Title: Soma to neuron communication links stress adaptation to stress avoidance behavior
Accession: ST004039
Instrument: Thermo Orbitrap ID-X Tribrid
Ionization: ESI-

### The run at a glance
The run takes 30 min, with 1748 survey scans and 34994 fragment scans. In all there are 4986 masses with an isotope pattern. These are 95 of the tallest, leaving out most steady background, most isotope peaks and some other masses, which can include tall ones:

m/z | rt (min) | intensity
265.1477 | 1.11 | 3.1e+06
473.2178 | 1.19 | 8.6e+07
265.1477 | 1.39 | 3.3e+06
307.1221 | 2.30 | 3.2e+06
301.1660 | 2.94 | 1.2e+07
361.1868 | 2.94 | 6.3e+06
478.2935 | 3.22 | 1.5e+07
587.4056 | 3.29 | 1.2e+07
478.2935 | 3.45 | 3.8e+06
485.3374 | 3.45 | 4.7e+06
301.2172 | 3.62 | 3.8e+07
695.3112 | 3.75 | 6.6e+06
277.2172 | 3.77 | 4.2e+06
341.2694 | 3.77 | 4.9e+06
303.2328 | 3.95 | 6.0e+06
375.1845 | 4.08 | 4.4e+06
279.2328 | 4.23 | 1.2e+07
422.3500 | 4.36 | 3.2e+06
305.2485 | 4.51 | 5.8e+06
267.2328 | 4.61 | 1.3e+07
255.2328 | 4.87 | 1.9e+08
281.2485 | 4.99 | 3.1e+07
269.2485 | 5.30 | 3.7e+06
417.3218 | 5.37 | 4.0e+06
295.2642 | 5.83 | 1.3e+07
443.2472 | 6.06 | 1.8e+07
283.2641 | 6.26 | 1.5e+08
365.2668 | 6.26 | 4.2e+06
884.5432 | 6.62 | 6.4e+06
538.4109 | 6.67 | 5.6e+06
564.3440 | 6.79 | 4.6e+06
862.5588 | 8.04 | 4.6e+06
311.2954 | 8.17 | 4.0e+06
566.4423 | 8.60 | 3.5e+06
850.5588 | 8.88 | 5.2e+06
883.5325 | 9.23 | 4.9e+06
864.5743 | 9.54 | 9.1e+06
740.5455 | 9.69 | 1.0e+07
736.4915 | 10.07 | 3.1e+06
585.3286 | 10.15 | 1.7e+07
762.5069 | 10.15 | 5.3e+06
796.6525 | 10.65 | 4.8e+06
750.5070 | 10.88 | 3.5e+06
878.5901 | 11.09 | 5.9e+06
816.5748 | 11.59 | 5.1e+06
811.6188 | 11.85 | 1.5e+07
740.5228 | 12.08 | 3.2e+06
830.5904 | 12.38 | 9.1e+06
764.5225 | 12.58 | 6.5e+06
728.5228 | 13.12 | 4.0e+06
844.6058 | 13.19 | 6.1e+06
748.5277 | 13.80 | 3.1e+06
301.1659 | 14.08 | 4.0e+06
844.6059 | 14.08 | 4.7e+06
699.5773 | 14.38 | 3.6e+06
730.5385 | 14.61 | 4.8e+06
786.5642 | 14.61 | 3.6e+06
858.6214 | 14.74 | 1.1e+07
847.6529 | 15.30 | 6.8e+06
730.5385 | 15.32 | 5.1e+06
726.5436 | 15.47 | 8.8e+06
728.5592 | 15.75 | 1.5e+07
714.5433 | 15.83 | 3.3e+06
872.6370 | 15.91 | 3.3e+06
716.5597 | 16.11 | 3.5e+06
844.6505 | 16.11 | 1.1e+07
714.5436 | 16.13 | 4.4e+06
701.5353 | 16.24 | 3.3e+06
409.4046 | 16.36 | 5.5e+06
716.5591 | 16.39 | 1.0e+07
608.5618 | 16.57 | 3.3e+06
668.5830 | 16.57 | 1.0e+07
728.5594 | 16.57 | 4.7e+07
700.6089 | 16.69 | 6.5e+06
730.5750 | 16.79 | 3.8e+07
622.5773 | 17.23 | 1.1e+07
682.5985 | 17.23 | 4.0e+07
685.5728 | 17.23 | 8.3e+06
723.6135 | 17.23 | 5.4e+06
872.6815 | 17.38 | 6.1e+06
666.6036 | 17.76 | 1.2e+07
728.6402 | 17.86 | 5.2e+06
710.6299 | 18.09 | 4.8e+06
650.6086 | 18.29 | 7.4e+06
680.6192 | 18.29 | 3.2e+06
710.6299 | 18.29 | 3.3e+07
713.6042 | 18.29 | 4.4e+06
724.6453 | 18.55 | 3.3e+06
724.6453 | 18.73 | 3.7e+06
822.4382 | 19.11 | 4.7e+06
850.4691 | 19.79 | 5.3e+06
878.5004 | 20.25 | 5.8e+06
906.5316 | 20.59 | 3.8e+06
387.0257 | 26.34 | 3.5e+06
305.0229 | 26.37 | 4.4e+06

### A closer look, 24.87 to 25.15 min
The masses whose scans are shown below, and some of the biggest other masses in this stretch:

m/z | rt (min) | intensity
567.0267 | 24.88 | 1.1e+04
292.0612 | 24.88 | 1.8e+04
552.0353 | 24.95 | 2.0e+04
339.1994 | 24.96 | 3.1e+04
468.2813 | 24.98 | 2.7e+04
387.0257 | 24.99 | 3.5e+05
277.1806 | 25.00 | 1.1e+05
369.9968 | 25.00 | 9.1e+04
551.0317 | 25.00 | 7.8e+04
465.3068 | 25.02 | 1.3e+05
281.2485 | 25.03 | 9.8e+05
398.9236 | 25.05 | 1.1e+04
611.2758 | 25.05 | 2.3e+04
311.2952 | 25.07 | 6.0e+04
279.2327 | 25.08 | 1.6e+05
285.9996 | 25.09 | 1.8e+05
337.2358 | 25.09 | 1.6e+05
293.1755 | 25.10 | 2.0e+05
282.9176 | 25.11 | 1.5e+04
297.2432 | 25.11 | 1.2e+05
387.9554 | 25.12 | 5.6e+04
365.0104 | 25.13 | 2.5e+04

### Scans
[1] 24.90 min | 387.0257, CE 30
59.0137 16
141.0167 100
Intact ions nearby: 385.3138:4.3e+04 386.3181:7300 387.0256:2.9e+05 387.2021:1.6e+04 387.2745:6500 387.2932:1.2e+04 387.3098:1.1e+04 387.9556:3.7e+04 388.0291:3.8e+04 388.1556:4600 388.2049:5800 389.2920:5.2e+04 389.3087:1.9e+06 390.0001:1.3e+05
Likely salt cluster ion: C10H15O10Na4-. A better scan would help confirm this.

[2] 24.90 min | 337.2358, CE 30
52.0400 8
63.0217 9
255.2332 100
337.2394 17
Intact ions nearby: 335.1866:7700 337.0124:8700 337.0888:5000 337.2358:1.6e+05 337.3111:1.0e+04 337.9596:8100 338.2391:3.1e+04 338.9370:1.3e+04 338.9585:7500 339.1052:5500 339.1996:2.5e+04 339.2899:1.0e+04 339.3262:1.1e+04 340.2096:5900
Best ion formula, uncertain: C18H34NaO4-. This ion alone may not settle the call.
Peak formulas, by exact mass: 255.2332: C16H31O2-; 337.2394: C18H34NaO4- precursor

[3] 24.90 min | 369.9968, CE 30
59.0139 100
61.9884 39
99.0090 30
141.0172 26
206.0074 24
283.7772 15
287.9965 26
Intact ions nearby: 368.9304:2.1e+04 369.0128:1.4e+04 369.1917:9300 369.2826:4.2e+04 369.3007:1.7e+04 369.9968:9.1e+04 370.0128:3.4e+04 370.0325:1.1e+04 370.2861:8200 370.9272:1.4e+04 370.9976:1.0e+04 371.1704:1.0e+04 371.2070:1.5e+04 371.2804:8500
Likely magnesium adduct ion: MgC16H9NO6Cl-. The spectrum may be mixed.

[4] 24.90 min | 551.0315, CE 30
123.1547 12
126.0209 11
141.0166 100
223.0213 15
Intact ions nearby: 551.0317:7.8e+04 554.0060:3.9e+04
Likely salt cluster ion: C14H21O14Na6-.

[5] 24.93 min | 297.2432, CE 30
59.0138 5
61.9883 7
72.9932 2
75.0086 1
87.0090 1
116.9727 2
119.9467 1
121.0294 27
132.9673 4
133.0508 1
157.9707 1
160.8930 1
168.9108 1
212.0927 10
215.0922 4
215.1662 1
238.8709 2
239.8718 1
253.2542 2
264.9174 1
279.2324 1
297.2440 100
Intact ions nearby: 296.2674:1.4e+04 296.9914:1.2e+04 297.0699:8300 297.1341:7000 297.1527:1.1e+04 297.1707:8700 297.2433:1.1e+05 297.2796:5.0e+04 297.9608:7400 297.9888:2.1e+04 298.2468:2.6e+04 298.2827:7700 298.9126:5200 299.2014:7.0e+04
The ion is C18H33O3-. The spectrum may be mixed.

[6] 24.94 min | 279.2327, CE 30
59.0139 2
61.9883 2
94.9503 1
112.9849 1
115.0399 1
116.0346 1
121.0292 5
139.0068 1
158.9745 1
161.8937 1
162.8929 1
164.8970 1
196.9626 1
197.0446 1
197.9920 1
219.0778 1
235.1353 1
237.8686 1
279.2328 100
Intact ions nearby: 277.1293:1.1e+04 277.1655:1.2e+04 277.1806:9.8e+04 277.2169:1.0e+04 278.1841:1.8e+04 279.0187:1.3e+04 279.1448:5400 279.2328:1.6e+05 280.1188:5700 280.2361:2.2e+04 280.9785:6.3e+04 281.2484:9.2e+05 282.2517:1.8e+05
The ion is C18H31O2-.

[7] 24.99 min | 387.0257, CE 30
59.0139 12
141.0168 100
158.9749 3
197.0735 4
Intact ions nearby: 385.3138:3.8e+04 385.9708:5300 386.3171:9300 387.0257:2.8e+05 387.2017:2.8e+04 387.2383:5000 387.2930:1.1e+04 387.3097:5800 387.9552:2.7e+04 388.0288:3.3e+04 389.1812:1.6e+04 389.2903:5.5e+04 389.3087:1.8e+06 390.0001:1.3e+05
Likely salt cluster ion: C10H15O10Na4-.

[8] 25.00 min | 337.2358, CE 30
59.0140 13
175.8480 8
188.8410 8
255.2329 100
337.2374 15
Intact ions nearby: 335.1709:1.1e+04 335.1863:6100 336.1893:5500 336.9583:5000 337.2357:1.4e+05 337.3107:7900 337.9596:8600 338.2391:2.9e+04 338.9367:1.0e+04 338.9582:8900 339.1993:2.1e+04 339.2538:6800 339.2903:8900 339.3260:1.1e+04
Best ion formula, uncertain: C18H34NaO4-. This ion alone may not settle the call.
Peak formulas, by exact mass: 59.0140: C2H3O2-; 255.2329: C16H31O2-; 337.2374: C18H34NaO4- precursor

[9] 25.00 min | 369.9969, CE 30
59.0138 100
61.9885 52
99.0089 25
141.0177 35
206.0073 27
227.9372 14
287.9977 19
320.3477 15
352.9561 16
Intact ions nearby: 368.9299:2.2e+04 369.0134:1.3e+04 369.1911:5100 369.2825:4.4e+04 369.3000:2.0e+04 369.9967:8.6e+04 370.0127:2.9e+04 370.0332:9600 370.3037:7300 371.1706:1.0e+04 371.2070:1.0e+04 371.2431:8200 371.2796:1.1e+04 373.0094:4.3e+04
Likely magnesium adduct ion: MgC16H9NO6Cl-. The spectrum may be mixed.

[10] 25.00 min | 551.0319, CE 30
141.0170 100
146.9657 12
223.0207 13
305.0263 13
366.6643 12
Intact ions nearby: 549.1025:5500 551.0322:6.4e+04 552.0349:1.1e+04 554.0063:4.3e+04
Likely salt cluster ion: C14H21O14Na6-.

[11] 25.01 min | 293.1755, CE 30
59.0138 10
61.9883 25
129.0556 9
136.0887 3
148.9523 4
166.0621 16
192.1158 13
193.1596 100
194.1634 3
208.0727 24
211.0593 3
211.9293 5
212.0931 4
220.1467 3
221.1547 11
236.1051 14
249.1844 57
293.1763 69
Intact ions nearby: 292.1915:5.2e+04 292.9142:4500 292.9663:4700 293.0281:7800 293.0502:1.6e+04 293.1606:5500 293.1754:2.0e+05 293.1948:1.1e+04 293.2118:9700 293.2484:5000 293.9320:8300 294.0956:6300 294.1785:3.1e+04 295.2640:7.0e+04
The ion is C17H25O4-. A better scan would help confirm this.
Peak formulas, by exact mass: 59.0138: C2H3O2-; 129.0556: C6H9O3-; 192.1158: C12H16O2-•; 193.1596: C13H21O-; 221.1547: C14H21O2-; 236.1051: C13H16O4-•; 293.1763: C17H25O4- precursor

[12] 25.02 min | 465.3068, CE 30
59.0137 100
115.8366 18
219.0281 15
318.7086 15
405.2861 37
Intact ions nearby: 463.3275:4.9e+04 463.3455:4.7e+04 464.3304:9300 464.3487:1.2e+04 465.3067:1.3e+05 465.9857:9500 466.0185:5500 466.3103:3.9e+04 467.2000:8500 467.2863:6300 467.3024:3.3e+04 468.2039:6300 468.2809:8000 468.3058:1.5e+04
Precursor loses C2H4O2 to 405.2861. No confident formula. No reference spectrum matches.

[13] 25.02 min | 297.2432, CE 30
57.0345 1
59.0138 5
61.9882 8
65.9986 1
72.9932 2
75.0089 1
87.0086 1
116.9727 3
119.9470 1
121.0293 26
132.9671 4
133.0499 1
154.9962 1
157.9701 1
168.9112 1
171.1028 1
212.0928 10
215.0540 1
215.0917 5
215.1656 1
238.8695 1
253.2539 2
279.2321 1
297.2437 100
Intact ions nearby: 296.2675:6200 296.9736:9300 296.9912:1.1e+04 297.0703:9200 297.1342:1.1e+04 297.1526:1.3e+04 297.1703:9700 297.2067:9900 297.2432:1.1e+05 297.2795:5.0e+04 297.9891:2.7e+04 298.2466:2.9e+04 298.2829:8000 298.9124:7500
The ion is C18H33O3-. The spectrum may be mixed.

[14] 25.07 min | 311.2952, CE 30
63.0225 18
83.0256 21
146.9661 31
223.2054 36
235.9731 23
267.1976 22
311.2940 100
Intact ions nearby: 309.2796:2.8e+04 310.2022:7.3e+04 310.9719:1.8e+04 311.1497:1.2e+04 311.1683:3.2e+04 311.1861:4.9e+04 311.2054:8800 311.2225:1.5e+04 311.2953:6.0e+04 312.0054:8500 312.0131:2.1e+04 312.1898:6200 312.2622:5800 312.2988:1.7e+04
The ion is C20H39O2-. A better scan would help confirm this. The spectrum may be mixed.

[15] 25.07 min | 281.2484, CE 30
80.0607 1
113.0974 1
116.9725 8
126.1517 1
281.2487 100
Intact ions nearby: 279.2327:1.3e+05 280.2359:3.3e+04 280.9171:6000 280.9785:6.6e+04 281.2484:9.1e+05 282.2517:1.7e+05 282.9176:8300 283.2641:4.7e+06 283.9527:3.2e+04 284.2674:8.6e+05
Best ion formula, uncertain: C18H33O2-. A better scan would help confirm this.

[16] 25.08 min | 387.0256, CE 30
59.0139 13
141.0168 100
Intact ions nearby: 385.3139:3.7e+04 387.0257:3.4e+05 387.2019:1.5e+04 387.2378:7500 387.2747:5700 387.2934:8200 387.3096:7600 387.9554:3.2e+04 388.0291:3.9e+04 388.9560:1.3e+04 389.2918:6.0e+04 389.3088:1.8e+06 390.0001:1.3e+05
Likely salt cluster ion: C10H15O10Na4-. A better scan would help confirm this.

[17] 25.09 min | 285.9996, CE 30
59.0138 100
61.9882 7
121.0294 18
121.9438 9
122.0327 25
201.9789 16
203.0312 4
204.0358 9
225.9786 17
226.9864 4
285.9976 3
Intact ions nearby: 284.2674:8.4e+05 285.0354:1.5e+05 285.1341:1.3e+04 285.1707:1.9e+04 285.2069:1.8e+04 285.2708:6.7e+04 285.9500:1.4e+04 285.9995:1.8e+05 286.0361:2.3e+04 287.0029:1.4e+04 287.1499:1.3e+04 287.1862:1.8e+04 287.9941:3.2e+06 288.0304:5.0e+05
Precursor loses C2H4O2 to 225.9786. Tentative formulas, best first: C6H10ClN3O6P-, score 0.20; C7H10Cl2N3O5-, score 0.11. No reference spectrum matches.

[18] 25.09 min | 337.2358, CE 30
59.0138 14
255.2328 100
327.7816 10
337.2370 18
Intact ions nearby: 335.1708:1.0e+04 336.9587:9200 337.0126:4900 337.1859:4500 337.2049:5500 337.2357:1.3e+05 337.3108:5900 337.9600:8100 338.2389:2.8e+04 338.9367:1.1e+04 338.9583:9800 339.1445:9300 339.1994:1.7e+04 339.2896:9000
Best ion formula, uncertain: C18H34NaO4-. This ion alone may not settle the call.
Peak formulas, by exact mass: 59.0138: C2H3O2-; 255.2328: C16H31O2-; 337.2370: C18H34NaO4- precursor

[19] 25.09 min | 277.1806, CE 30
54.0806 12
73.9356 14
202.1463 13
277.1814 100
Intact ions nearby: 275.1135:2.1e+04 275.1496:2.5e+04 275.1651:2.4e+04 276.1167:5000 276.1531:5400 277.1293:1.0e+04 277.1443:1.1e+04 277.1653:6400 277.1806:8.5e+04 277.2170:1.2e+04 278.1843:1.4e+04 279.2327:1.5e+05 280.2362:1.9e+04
Best ion formula, uncertain: C17H25O3-. A better scan would help confirm this.

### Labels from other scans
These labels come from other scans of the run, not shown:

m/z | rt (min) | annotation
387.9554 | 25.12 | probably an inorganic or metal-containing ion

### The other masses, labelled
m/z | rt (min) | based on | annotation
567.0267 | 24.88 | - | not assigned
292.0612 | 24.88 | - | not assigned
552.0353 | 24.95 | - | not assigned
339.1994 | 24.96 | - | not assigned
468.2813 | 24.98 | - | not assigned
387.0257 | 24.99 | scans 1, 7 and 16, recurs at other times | probably a salt cluster ion (perhaps background, or a peak's tail)
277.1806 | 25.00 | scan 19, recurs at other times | tentatively C17H25O3- (perhaps background, or a peak's tail)
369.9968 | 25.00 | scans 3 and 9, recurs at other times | probably a magnesium adduct ion (perhaps background, or a peak's tail)
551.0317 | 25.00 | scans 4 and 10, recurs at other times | probably a salt cluster ion (perhaps background, or a peak's tail)
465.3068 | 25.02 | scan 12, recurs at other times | not assigned (perhaps background, or a peak's tail)
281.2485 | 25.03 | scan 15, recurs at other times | tentatively C18H33O2- (perhaps background, or a peak's tail)
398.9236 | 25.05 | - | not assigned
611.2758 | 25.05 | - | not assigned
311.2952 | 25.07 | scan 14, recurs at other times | probably C20H39O2- (the spectrum may be mixed) (perhaps background, or a peak's tail)
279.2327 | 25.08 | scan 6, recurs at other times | probably C18H31O2- (perhaps background, or a peak's tail)
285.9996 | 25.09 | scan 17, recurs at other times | not assigned (perhaps background, or a peak's tail)
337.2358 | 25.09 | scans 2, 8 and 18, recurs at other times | tentatively C18H34NaO4- (perhaps background, or a peak's tail)
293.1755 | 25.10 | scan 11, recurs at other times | probably C17H25O4- (perhaps background, or a peak's tail)
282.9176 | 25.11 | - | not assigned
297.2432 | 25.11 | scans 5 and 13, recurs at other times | probably C18H33O3- (the spectrum may be mixed) (perhaps background, or a peak's tail)
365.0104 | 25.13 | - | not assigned